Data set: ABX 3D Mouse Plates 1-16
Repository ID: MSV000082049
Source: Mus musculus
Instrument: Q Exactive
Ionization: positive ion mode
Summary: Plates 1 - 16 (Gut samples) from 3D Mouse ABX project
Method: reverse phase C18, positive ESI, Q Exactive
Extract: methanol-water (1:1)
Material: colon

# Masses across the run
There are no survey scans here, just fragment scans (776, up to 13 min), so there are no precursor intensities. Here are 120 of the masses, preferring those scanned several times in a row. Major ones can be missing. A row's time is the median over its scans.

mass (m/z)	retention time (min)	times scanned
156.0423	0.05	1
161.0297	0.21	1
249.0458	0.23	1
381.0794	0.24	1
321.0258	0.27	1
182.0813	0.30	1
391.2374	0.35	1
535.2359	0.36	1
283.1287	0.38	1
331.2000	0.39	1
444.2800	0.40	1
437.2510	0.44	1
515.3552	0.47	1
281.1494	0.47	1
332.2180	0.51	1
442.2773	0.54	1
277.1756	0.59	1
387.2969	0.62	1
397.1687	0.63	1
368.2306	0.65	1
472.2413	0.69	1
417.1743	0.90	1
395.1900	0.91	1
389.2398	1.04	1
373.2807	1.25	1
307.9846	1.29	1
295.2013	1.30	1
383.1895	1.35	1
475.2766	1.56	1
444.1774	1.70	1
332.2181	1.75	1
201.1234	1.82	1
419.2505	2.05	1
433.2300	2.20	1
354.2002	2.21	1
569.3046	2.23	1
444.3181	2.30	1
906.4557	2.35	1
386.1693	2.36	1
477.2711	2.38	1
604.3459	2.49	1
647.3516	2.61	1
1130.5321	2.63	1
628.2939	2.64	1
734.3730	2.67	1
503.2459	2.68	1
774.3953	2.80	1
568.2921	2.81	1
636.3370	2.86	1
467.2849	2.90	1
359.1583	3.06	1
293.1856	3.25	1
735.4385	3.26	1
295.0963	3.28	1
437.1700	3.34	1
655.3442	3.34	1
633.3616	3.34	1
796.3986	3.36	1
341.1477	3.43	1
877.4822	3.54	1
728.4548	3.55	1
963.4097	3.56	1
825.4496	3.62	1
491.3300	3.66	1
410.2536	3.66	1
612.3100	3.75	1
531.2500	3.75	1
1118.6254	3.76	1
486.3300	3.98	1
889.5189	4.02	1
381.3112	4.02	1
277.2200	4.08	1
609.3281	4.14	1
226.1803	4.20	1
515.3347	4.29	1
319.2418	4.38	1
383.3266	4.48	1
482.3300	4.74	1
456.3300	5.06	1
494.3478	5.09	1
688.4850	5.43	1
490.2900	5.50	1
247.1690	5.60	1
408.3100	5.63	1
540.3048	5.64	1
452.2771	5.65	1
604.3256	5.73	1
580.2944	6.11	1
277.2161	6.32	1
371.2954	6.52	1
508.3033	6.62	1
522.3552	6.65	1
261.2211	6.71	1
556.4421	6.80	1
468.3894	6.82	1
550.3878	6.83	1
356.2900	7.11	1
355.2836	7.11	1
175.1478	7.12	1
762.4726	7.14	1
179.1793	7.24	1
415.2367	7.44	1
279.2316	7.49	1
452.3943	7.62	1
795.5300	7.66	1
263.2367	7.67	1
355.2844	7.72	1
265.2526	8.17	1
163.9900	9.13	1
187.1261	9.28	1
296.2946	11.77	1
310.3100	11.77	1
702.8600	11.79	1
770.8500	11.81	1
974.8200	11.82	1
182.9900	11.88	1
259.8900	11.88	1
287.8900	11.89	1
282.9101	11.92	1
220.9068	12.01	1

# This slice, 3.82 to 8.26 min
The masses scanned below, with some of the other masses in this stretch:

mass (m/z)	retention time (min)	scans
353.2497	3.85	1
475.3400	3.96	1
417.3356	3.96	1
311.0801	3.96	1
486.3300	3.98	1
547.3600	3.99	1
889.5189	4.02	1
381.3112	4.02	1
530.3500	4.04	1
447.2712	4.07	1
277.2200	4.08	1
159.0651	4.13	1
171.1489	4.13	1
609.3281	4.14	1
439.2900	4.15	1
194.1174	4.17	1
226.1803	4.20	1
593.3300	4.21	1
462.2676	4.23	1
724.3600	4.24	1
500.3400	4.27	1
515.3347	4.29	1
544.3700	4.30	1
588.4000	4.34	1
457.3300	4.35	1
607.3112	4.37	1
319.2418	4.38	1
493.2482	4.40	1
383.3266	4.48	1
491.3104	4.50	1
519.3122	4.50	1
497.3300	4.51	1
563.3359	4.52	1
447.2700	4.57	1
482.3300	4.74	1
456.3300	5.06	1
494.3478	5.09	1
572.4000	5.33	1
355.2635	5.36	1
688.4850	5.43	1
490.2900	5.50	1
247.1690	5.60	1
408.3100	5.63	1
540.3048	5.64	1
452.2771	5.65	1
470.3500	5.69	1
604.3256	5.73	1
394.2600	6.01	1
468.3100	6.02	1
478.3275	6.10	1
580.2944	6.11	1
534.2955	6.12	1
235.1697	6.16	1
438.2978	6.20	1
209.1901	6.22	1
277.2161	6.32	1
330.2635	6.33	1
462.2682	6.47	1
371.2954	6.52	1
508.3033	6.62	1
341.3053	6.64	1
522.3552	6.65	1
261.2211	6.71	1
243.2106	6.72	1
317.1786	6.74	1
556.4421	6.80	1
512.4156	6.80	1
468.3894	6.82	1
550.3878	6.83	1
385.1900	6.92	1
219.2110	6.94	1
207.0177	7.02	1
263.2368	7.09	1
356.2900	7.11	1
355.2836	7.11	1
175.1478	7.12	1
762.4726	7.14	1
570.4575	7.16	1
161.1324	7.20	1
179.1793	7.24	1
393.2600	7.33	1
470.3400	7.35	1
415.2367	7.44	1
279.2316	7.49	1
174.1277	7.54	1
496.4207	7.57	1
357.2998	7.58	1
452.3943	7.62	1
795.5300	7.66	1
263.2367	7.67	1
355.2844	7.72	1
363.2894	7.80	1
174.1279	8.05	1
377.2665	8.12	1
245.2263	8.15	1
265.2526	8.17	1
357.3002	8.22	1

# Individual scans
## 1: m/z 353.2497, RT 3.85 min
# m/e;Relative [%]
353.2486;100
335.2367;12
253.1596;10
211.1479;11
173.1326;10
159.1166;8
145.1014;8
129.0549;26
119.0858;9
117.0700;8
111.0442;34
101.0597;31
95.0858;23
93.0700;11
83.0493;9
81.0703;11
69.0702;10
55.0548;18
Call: Ion formula probably C24H33O2+. (p = 0.66).
Peaks:
  353.2486 C24H33O2+ (precursor)
  335.2367 C24H31O+ (loss of H2O)
  253.1596 C18H21O+
  211.1479 C16H19+
  173.1326 C13H17+
  159.1166 C12H15+
  145.1014 C11H13+
  119.0858 C9H11+
  117.0700 C9H9+
  111.0442 C6H7O2+
  101.0597 C5H9O2+
  95.0858 C7H11+
  93.0700 C7H9+
  83.0493 C5H7O+
  81.0703 C6H9+
  69.0702 C5H9+
  55.0548 C4H7+

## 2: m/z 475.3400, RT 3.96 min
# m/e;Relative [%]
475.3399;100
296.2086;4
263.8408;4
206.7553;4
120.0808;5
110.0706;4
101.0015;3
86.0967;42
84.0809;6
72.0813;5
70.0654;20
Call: Low-mass fragments fit 120.0808 C8H10N+, 86.0967 C5H12N+, 84.0809 C5H10N+, 72.0813 C4H10N+, 70.0654 C4H8N+. No formula scored well. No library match.

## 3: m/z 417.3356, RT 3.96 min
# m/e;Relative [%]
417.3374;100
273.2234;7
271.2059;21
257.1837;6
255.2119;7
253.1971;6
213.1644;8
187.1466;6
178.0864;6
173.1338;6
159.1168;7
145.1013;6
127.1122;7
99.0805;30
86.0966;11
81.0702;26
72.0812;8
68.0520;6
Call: Low-mass fragments fit 159.1168 C12H15+, 145.1013 C11H13+, 127.1122 C8H15O+, 99.0805 C6H11O+, 86.0966 C5H12N+, 81.0702 C6H9+, 72.0812 C4H10N+. No formula scored well. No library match.

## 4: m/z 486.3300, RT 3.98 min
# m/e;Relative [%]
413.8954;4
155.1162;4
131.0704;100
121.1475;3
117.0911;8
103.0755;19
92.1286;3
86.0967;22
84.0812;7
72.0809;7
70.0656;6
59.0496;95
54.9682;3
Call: Low-mass fragments fit 131.0704 C6H11O3+, 117.0911 C6H13O2+, 103.0755 C5H11O2+, 86.0967 C5H12N+, 84.0812 C5H10N+, 72.0809 C4H10N+, 70.0656 C4H8N+, 59.0496 C3H7O+. Ranked ion formulas (unconfirmed): C26H45N3NaO4+, score 0.12. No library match.

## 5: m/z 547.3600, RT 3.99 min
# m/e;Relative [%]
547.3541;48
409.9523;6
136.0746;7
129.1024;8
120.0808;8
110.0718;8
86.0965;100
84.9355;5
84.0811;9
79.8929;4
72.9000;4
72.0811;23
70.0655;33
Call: Ion formula probably C30H48N3O6+. What was isolated is the M+1 isotope of that ion. (p = 0.67)

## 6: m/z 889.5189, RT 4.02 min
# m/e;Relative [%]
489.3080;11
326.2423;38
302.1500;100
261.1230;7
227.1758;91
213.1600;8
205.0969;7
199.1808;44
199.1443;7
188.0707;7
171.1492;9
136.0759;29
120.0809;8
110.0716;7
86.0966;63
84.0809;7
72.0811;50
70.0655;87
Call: [M+H]+ of C47H68N8O9; a weak lead is CC(C)CC(N)C(=O)NC(CC(C)C)C(=O)NC(C(=O)NC(C(=O)NC(Cc1ccc(O)cc1)C(=O)N1CCCC1C(=O)NC(Cc1c[nH]c2ccccc12)C(=O)O)C(C)C)C(C)C or something close to it. (p = 0.63).
Peaks:
  326.2423 C15H30N6O2+•
  302.1500 C16H20N3O3+
  261.1230 C14H17N2O3+
  227.1758 C12H23N2O2+
  213.1600 C11H21N2O2+
  205.0969 C11H13N2O2+
  199.1808 C11H23N2O+
  199.1443 C10H19N2O2+
  188.0707 C11H10NO2+
  171.1492 C9H19N2O+
  136.0759 C8H10NO+
  120.0809 C8H10N+
  110.0716 C5H8N3+
  86.0966 C5H12N+
  84.0809 C5H10N+
  72.0811 C4H10N+
  70.0655 C4H8N+

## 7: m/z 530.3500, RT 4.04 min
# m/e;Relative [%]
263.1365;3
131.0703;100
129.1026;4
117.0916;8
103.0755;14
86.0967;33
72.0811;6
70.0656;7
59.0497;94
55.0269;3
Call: Low-mass fragments fit 131.0703 C6H11O3+, 117.0916 C6H13O2+, 103.0755 C5H11O2+, 86.0967 C5H12N+, 72.0811 C4H10N+, 70.0656 C4H8N+, 59.0497 C3H7O+. Ranked ion formulas (unconfirmed): C28H52NO6S+, score 0.31. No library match.

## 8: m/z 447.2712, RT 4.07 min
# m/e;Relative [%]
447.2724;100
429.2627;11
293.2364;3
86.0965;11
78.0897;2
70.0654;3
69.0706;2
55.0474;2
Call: Low-mass fragments fit 86.0965 C5H12N+, 70.0654 C4H8N+, 69.0706 C5H9+. No formula scored well. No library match.

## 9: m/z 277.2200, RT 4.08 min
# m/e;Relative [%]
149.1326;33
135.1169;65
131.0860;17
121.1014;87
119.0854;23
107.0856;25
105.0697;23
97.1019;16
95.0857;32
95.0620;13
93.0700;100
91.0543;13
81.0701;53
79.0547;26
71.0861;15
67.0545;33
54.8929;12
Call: Low-mass fragments fit 71.0861 C5H11+, 67.0545 C5H7+. Ranked ion formulas (unconfirmed): C15H33O2S+, score 0.21. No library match.

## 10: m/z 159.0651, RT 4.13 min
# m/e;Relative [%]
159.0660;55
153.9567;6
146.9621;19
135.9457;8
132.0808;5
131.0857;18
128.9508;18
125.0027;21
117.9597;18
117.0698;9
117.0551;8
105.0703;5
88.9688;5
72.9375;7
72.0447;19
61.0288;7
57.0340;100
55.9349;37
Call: Likely formula C7H10O4 ([M+H]+, ion C7H11O4+).

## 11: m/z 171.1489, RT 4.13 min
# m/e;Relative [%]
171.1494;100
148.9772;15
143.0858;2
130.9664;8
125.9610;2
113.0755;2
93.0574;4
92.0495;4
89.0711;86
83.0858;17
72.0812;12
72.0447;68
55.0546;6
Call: [M+H]+ of C9H18N2O; a weak lead is 3-Cyclohexyl-1,1-dimethylurea, CN(C)C(=O)NC1CCCCC1 or something close to it. (p = 0.60).
Peaks:
  171.1494 C9H19N2O+ (precursor)
  92.0495 C6H6N+
  89.0711 C3H9N2O+ (loss of C6H10)
  83.0858 C6H11+ (loss of C3H8N2O)
  72.0812 C4H10N+ (loss of C5H9NO)
  72.0447 C3H6NO+ (loss of C6H13N)
  55.0546 C4H7+
Chance of each structure for C9H18N2O [M+H]+:
  3-Cyclohexyl-1,1-dimethylurea, CN(C)C(=O)NC1CCCCC1, p=33%
  not listed, p=67%

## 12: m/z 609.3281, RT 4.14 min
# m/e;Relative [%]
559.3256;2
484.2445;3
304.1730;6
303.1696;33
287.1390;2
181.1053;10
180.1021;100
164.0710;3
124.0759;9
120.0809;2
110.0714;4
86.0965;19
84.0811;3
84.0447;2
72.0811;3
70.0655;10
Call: Ion formula probably C33H45N4O7+. (p = 0.52).
Peaks:
  303.1696 C17H23N2O3+
  180.1021 C10H14NO2+
  124.0759 C7H10NO+
  86.0965 C5H12N+
  70.0655 C4H8N+

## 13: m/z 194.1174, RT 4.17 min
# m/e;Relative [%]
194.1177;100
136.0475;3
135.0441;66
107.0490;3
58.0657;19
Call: [M]+ of C11H16NO2; best candidate, uncertain: (4-carboxyphenyl)methyl-trimethylazanium, C[N+](C)(C)Cc1ccc(C(=O)O)cc1. (p = 0.58).
Peaks:
  194.1177 C11H16NO2+ (precursor)
  135.0441 C8H7O2+ (loss of C3H9N)
  107.0490 C7H7O+ (loss of C4H9NO)
  58.0657 C3H8N+
Chance of each structure for C11H16NO2 [M]+:
  (4-carboxyphenyl)methyl-trimethylazanium, C[N+](C)(C)Cc1ccc(C(=O)O)cc1, p=58%
  (3-carboxyphenyl)methyl-trimethylazanium, C[N+](C)(C)Cc1cccc(C(=O)O)c1, p=6%
  not listed, p=36%

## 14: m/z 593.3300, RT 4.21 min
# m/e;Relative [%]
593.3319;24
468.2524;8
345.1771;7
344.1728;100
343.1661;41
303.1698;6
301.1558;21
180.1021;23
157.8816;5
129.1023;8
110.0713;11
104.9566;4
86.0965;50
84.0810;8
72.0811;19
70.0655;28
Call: Ion formula probably C33H45N4O6+. (p = 0.86).
Peaks:
  593.3319 C33H45N4O6+ (precursor)
  468.2524 C31H34NO3+
  344.1728 C19H24N2O4+•
  343.1661 C19H23N2O4+
  303.1698 C17H23N2O3+
  301.1558 C17H21N2O3+
  180.1021 C10H14NO2+
  129.1023 C6H13N2O+
  110.0713 C5H8N3+
  86.0965 C5H12N+
  84.0810 C5H10N+
  72.0811 C4H10N+
  70.0655 C4H8N+
Chance of each structure for C33H44N4O6 [M+H]+:
  CCC1=C(C)C(Cc2[nH]c(C=C3N=C(CC4NC(=O)C(C)C4CC)C(C)=C3CCC(=O)O)c(CCC(=O)O)c2C)NC1=O (in silico), p=16%
  not listed, p=84%

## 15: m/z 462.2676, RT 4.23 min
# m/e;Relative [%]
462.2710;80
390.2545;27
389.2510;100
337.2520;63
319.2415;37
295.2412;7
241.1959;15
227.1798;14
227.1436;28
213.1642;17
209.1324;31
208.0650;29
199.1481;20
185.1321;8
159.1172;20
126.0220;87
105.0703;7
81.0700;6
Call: Ranked ion formulas (unconfirmed): C26H40NO4S+, score 0.75. If C26H40NO4S+: fragment formulas: 389.2510 C24H37O2S+, 337.2520 C24H33O+, 319.2415 C24H31+, 295.2412 C22H31+, 241.1959 C18H25+, 227.1798 C17H23+, 227.1436 C16H19O+, 213.1642 C16H21+, 209.1324 C16H17+, 208.0650 C7H14NO4S+, 199.1481 C15H19+, 185.1321 C14H17+, 159.1172 C12H15+, 126.0220 C2H8NO3S+, 105.0703 C8H9+, 81.0700 C6H9+. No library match.

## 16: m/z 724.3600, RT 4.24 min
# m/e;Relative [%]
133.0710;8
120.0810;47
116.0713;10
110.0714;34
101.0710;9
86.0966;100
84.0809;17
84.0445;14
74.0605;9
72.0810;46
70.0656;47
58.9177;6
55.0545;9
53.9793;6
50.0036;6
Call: Level 4: C40H46FN7O5 | [M+H]+.
Peaks:
  120.0810 C8H10N+
  116.0713 C5H10NO2+
  110.0714 C5H8N3+
  101.0710 C4H9N2O+
  86.0966 C5H12N+
  84.0809 C5H10N+
  84.0445 C4H6NO+
  74.0605 C3H8NO+
  72.0810 C4H10N+
  70.0656 C4H8N+
  55.0545 C4H7+

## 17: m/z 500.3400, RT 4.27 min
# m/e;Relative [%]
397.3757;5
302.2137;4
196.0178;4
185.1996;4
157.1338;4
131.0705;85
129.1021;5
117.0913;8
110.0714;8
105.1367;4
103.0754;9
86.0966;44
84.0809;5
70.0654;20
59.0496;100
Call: Low-mass fragments fit 131.0705 C6H11O3+, 117.0913 C6H13O2+, 110.0714 C5H8N3+, 103.0754 C5H11O2+, 86.0966 C5H12N+, 70.0654 C4H8N+, 59.0496 C3H7O+. No formula scored well. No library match.

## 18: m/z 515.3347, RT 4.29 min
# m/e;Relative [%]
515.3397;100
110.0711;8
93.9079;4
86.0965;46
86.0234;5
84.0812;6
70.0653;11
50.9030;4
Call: Low-mass fragments fit 110.0711 C5H8N3+, 86.0965 C5H12N+, 86.0234 C3H4NO2+, 84.0812 C5H10N+, 70.0653 C4H8N+. No formula scored well. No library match.

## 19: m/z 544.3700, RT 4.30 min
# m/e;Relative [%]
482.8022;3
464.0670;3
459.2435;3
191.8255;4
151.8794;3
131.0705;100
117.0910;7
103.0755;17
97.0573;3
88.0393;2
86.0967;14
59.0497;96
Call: Low-mass fragments fit 131.0705 C6H11O3+, 117.0910 C6H13O2+, 103.0755 C5H11O2+, 86.0967 C5H12N+, 59.0497 C3H7O+. Ranked ion formulas (unconfirmed): C25H54NO11+, score 0.49. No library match.

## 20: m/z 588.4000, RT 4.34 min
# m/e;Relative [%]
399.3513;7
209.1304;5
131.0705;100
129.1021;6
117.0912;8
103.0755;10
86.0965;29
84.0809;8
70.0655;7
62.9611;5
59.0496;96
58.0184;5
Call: Low-mass fragments fit 131.0705 C6H11O3+, 117.0912 C6H13O2+, 103.0755 C5H11O2+, 86.0965 C5H12N+, 84.0809 C5H10N+, 70.0655 C4H8N+, 59.0496 C3H7O+. Ranked ion formulas (unconfirmed): C33H54N3O6+, score 0.11. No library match.

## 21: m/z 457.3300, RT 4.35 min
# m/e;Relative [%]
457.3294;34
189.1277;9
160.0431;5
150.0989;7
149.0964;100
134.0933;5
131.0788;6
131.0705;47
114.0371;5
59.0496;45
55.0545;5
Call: Low-mass fragments fit 149.0964 C10H13O+, 131.0705 C6H11O3+, 59.0496 C3H7O+. Ranked ion formulas (unconfirmed): C29H45O4+, score 0.40. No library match.

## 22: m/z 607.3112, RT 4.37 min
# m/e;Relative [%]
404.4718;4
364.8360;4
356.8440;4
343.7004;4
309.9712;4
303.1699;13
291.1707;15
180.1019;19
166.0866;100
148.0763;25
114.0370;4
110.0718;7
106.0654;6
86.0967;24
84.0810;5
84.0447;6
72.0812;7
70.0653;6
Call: Ion formula probably C33H43N4O7+. A better scan would help confirm this. (p = 0.80).
Peaks:
  303.1699 C17H23N2O3+
  291.1707 C16H23N2O3+
  180.1019 C10H14NO2+
  166.0866 C9H12NO2+
  148.0763 C9H10NO+
  110.0718 C5H8N3+
  106.0654 C7H8N+
  86.0967 C5H12N+
  84.0810 C5H10N+
  84.0447 C4H6NO+
  72.0812 C4H10N+
  70.0653 C4H8N+

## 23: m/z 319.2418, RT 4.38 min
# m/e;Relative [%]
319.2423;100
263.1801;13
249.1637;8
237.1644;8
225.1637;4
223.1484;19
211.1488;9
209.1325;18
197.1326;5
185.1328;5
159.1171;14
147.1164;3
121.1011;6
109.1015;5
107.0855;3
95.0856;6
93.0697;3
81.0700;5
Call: Ion formula probably C24H31+. A better scan would help confirm this. (p = 0.74).
Peaks:
  319.2423 C24H31+ (precursor)
  263.1801 C20H23+ (loss of C4H8)
  249.1637 C19H21+ (loss of C5H10)
  237.1644 C18H21+ (loss of C6H10)
  225.1637 C17H21+ (loss of C7H10)
  223.1484 C17H19+ (loss of C7H12)
  211.1488 C16H19+
  209.1325 C16H17+
  197.1326 C15H17+
  185.1328 C14H17+
  159.1171 C12H15+
  147.1164 C11H15+
  121.1011 C9H13+
  109.1015 C8H13+
  107.0855 C8H11+
  95.0856 C7H11+
  93.0697 C7H9+
  81.0700 C6H9+

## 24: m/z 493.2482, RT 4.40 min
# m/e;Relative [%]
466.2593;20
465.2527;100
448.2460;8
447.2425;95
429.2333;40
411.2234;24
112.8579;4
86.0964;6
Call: Precursor loses CO to 465.2527, CH2O2 to 447.2425, CH2O2 + H2O to 429.2333. Low-mass fragments fit 86.0964 C5H12N+. Ranked ion formulas (unconfirmed): C24H37N4O5S+, score 0.42. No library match.

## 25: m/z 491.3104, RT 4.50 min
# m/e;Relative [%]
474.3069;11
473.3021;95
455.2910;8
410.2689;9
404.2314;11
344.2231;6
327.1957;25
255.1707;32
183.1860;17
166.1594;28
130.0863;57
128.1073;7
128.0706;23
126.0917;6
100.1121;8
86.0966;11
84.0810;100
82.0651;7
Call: Ion formula probably C27H43N2O6+. (p = 0.77).
Peaks:
  473.3021 C27H41N2O5+ (loss of H2O)
  455.2910 C27H39N2O4+ (loss of 2 H2O)
  410.2689 C26H36NO3+
  404.2314 C22H32N2O5+•
  344.2231 C21H30NO3+
  327.1957 C21H27O3+
  255.1707 C13H23N2O3+
  183.1860 C11H23N2+
  166.1594 C11H20N+
  130.0863 C6H12NO2+
  128.1073 C7H14NO+
  128.0706 C6H10NO2+
  126.0917 C7H12NO+
  100.1121 C6H14N+
  86.0966 C5H12N+
  84.0810 C5H10N+
  82.0651 C5H8N+

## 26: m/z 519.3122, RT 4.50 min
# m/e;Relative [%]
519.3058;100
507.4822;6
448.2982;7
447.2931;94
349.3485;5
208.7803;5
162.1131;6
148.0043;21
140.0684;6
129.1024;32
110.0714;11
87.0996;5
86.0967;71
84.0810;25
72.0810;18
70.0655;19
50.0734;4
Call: Low-mass fragments fit 162.1131 C7H16NO3+, 129.1024 C6H13N2O+, 110.0714 C5H8N3+, 86.0967 C5H12N+, 84.0810 C5H10N+, 72.0810 C4H10N+, 70.0655 C4H8N+. No formula scored well. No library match.

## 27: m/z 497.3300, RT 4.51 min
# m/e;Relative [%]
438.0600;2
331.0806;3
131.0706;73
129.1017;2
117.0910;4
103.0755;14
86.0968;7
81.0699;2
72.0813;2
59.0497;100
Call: Likely formula C24H48O10 ([M+H]+, ion C24H49O10+). (p = 0.82).
Peaks:
  131.0706 C6H11O3+
  103.0755 C5H11O2+
  59.0497 C3H7O+
Chance of each structure for C24H48O10 [M+H]+:
  CC(O)COC(C)COC(C)COC(C)COC(C)COC(C)COC(C)COC(C)C(=O)O (in silico), p=18%
  CC(O)COC(C)COC(C)COC(C)C(=O)OC(C)COC(C)COC(C)COC(C)CO, p=5%
  CC(O)COC(C)COC(C)COC(C)COC(C)COC(C)COC(C)COCCC(=O)O, p=4%
  not listed, p=73%

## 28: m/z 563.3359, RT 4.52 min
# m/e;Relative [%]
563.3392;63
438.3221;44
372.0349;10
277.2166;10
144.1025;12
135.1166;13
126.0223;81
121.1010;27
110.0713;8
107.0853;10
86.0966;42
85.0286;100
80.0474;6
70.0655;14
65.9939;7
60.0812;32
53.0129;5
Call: Likely formula C27H50N2O8S ([M+H]+, ion C27H51N2O8S+). (p = 0.86).
Peaks:
  563.3392 C27H51N2O8S+ (precursor)
  438.3221 C25H44NO5+
  277.2166 C18H29O2+
  144.1025 C7H14NO2+
  135.1166 C10H15+
  126.0223 C2H8NO3S+
  121.1010 C9H13+
  107.0853 C8H11+
  86.0966 C5H12N+
  85.0286 C4H5O2+
  70.0655 C4H8N+
  60.0812 C3H10N+
  53.0129 C2HN2+
Chance of each structure for C27H50N2O8S [M+H]+:
  C[N+](C)(C)CC(CC(=O)[O-])OC(=O)CCCCCCCC=CCCCCCCCC(=O)NCCS(=O)(=O)O (in silico), p=19%
  not listed, p=81%

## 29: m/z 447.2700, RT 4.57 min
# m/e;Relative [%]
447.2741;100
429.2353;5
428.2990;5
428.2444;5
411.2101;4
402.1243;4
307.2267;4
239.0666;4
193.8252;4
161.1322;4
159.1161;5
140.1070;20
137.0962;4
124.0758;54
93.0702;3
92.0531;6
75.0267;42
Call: Low-mass fragments fit 161.1322 C12H17+, 140.1070 C8H14NO+, 137.0962 C9H13O+, 124.0758 C7H10NO+, 93.0702 C7H9+. No formula scored well. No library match.

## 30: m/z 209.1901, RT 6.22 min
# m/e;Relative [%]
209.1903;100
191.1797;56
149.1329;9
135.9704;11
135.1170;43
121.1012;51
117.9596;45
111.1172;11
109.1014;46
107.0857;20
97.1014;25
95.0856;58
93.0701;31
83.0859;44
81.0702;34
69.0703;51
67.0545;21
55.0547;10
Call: Ion formula C14H25O+; adduct and structure open. (p = 1.00).
Peaks:
  209.1903 C14H25O+ (precursor)
  191.1797 C14H23+ (loss of H2O)
  149.1329 C11H17+ (loss of C3H8O)
  135.1170 C10H15+ (loss of C4H10O)
  121.1012 C9H13+ (loss of C5H12O)
  111.1172 C8H15+ (loss of C6H10O)
  109.1014 C8H13+
  107.0857 C8H11+
  97.1014 C7H13+
  95.0856 C7H11+
  93.0701 C7H9+
  83.0859 C6H11+
  81.0702 C6H9+
  69.0703 C5H9+
  67.0545 C5H7+
  55.0547 C4H7+

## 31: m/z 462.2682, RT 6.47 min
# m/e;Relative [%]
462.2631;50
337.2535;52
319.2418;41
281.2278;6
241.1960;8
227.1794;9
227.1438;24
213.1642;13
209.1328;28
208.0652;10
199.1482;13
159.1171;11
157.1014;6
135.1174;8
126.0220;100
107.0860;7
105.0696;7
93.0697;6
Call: Ion formula probably C26H40NO4S+. (p = 0.64).
Peaks:
  462.2631 C26H40NO4S+ (precursor)
  337.2535 C24H33O+
  319.2418 C24H31+
  281.2278 C21H29+
  241.1960 C18H25+
  227.1794 C17H23+
  227.1438 C16H19O+
  213.1642 C16H21+
  209.1328 C16H17+
  199.1482 C15H19+
  159.1171 C12H15+
  157.1014 C12H13+
  135.1174 C10H15+
  126.0220 C2H8NO3S+
  107.0860 C8H11+
  105.0696 C8H9+
  93.0697 C7H9+

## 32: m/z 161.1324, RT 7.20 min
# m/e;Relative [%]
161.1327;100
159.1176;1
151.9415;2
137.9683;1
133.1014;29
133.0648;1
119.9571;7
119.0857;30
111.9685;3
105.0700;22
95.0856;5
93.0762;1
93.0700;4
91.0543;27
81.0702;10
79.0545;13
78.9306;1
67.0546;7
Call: Ion formula C12H17+; adduct and structure open. (p = 1.00).
Peaks:
  161.1327 C12H17+ (precursor)
  133.1014 C10H13+ (loss of C2H4)
  119.0857 C9H11+ (loss of C3H6)
  105.0700 C8H9+ (loss of C4H8)
  95.0856 C7H11+ (loss of C5H6)
  93.0700 C7H9+ (loss of C5H8)
  91.0543 C7H7+ (loss of C5H10)
  81.0702 C6H9+ (loss of C6H8)
  79.0545 C6H7+ (loss of C6H10)
  67.0546 C5H7+ (loss of C7H10)

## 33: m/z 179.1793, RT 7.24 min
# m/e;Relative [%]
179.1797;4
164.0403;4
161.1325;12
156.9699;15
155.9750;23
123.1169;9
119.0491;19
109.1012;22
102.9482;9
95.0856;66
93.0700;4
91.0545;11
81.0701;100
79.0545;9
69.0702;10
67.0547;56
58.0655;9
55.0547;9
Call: Ion formula C13H23+; adduct and structure open. (p = 1.00).
Peaks:
  179.1797 C13H23+ (precursor)
  123.1169 C9H15+ (loss of C4H8)
  109.1012 C8H13+ (loss of C5H10)
  95.0856 C7H11+ (loss of C6H12)
  81.0701 C6H9+ (loss of C7H14)
  79.0545 C6H7+
  69.0702 C5H9+
  67.0547 C5H7+
  55.0547 C4H7+

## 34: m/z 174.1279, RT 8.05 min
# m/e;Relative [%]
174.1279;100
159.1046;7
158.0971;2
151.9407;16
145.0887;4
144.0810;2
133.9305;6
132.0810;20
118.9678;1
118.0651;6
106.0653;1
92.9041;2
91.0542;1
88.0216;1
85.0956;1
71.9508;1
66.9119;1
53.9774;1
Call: Likely 2,2,4-Trimethyl-1,2-dihydroquinoline, CC1=CC(C)(C)Nc2ccccc21 (C12H15N, [M+H]+). (p = 0.80).
Peaks:
  174.1279 C12H16N+ (precursor)
  159.1046 C11H13N+•
  158.0971 C11H12N+ (loss of CH4)
  145.0887 C10H11N+•
  144.0810 C10H10N+ (loss of C2H6)
  132.0810 C9H10N+ (loss of C3H6)
  118.0651 C8H8N+ (loss of C4H8)
  106.0653 C7H8N+ (loss of C5H8)
  91.0542 C7H7+ (loss of C5H9N)
Chance of each structure for C12H15N [M+H]+:
  2,2,4-Trimethyl-1,2-dihydroquinoline, CC1=CC(C)(C)Nc2ccccc21, p=80%
  not listed, p=20%

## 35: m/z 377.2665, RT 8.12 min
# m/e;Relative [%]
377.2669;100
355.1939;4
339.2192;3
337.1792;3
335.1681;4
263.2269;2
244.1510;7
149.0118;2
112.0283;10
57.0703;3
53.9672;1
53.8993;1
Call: Ion formula C21H38NaO4+; adduct and structure open. Another ion of the same compound would help confirm this.

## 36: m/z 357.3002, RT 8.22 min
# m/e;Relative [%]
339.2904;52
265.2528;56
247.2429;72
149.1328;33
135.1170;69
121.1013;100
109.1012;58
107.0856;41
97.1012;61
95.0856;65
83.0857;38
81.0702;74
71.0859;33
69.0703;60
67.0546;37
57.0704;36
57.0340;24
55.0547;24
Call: Tentatively the lipid MG 18:1 (C21H40O4, [M+H]+). (p = 0.51).
Peaks:
  339.2904 C21H39O3+ (loss of H2O)
  265.2528 C18H33O+ (loss of C3H8O3)
  247.2429 C18H31+
  149.1328 C11H17+
  135.1170 C10H15+
  121.1013 C9H13+
  109.1012 C8H13+
  107.0856 C8H11+
  97.1012 C7H13+
  95.0856 C7H11+
  83.0857 C6H11+
  81.0702 C6H9+
  71.0859 C5H11+
  69.0703 C5H9+
  67.0546 C5H7+
  57.0704 C4H9+
  57.0340 C3H5O+
  55.0547 C4H7+

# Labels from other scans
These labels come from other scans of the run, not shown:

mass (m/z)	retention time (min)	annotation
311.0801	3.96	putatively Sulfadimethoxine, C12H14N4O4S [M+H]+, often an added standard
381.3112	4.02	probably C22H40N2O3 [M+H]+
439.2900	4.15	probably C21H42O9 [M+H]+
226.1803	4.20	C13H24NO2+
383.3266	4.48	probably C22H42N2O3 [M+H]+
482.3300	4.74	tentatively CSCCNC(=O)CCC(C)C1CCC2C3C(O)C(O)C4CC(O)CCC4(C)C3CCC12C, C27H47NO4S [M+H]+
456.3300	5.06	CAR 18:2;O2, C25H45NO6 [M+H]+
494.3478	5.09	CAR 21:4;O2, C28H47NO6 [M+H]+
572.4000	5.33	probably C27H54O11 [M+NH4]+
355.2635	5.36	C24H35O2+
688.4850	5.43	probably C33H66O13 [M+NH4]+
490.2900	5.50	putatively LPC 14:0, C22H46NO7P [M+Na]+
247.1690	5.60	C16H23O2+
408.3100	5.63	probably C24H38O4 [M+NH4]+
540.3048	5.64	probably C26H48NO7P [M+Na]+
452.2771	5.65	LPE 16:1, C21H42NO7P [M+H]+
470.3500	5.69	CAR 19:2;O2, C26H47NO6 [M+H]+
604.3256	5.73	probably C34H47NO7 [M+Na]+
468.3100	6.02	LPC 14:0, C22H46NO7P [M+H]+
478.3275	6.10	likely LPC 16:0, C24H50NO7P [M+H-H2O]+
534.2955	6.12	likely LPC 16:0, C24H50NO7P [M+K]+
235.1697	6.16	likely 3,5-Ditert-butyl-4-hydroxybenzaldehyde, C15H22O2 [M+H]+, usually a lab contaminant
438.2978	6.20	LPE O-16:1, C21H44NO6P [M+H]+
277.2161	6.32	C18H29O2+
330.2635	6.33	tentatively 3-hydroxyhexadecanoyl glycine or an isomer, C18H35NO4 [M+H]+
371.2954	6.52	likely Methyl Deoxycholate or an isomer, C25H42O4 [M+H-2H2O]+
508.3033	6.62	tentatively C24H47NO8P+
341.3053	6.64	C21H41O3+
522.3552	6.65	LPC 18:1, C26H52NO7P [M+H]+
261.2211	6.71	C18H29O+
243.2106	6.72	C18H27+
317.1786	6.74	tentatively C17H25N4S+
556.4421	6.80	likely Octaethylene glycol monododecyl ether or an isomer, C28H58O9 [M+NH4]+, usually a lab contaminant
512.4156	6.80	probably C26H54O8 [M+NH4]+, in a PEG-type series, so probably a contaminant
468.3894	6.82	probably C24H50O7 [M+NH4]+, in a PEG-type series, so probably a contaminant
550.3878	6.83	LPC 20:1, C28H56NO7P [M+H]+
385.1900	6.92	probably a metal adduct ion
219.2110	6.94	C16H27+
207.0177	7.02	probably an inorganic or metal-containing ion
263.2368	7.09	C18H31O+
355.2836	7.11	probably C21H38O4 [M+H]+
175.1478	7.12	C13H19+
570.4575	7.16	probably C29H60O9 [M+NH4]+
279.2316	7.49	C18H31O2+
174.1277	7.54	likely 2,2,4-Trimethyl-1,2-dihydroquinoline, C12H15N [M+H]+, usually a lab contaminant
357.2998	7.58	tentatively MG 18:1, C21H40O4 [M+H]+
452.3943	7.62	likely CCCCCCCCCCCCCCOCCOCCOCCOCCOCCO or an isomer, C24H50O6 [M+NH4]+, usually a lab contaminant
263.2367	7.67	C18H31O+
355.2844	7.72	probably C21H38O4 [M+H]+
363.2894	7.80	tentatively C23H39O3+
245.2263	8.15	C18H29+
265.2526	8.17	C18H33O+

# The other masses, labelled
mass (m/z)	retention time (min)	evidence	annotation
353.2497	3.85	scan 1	tentatively C24H33O2+
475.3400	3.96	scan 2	unlabelled
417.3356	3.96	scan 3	unlabelled
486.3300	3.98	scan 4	unlabelled
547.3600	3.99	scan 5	perhaps an isotope peak of C30H48N3O6+
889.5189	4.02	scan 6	tentatively CC(C)CC(N)C(=O)NC(CC(C)C)C(=O)NC(C(=O)NC(C(=O)NC(Cc1ccc(O)cc1)C(=O)N1CCCC1C(=O)NC(Cc1c[nH]c2ccccc12)C(=O)O)C(C)C)C(C)C or an isomer, C47H68N8O9 [M+H]+
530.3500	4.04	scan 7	unlabelled
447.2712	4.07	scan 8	unlabelled
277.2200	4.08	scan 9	unlabelled
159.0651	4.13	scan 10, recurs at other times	probably C7H10O4 [M+H]+ (perhaps background, or a peak's tail)
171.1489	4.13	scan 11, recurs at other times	tentatively 3-Cyclohexyl-1,1-dimethylurea or an isomer, C9H18N2O [M+H]+ (perhaps background, or a peak's tail)
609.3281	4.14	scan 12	tentatively C33H45N4O7+
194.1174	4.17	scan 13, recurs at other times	tentatively (4-carboxyphenyl)methyl-trimethylazanium, C11H16NO2 [M]+, usually a lab contaminant (perhaps background, or a peak's tail)
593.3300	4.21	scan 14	tentatively C33H45N4O6+
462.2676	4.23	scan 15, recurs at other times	unlabelled (perhaps background, or a peak's tail)
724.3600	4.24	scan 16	probably C40H46FN7O5 [M+H]+
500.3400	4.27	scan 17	unlabelled
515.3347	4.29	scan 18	unlabelled
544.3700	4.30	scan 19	unlabelled
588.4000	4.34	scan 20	unlabelled
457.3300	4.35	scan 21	unlabelled
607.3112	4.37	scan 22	tentatively C33H43N4O7+
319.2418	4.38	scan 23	tentatively C24H31+
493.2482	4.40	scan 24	unlabelled
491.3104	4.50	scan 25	tentatively C27H43N2O6+
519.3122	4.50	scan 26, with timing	probably [M+Na]+ of the molecule that gives 497.3300 (C24H48O10)
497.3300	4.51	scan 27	probably C24H48O10 [M+H]+
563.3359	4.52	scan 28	probably C27H50N2O8S [M+H]+
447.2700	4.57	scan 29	unlabelled
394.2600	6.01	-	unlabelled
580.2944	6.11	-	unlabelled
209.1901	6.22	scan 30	C14H25O+
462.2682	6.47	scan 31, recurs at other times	tentatively C26H40NO4S+ (perhaps background, or a peak's tail)
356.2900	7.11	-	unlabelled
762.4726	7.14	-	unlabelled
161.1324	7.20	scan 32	C12H17+
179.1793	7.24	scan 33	C13H23+
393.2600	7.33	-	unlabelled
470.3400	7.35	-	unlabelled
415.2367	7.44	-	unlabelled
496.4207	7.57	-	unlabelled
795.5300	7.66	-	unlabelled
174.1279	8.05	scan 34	likely 2,2,4-Trimethyl-1,2-dihydroquinoline, C12H15N [M+H]+, usually a lab contaminant
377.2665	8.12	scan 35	probably C21H38NaO4+
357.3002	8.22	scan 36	tentatively MG 18:1, C21H40O4 [M+H]+

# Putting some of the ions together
- At 4.51 min, 2 masses probably come from one molecule, C24H48O10: 497.3300 [M+H]+ and 519.3122 [M+Na]+.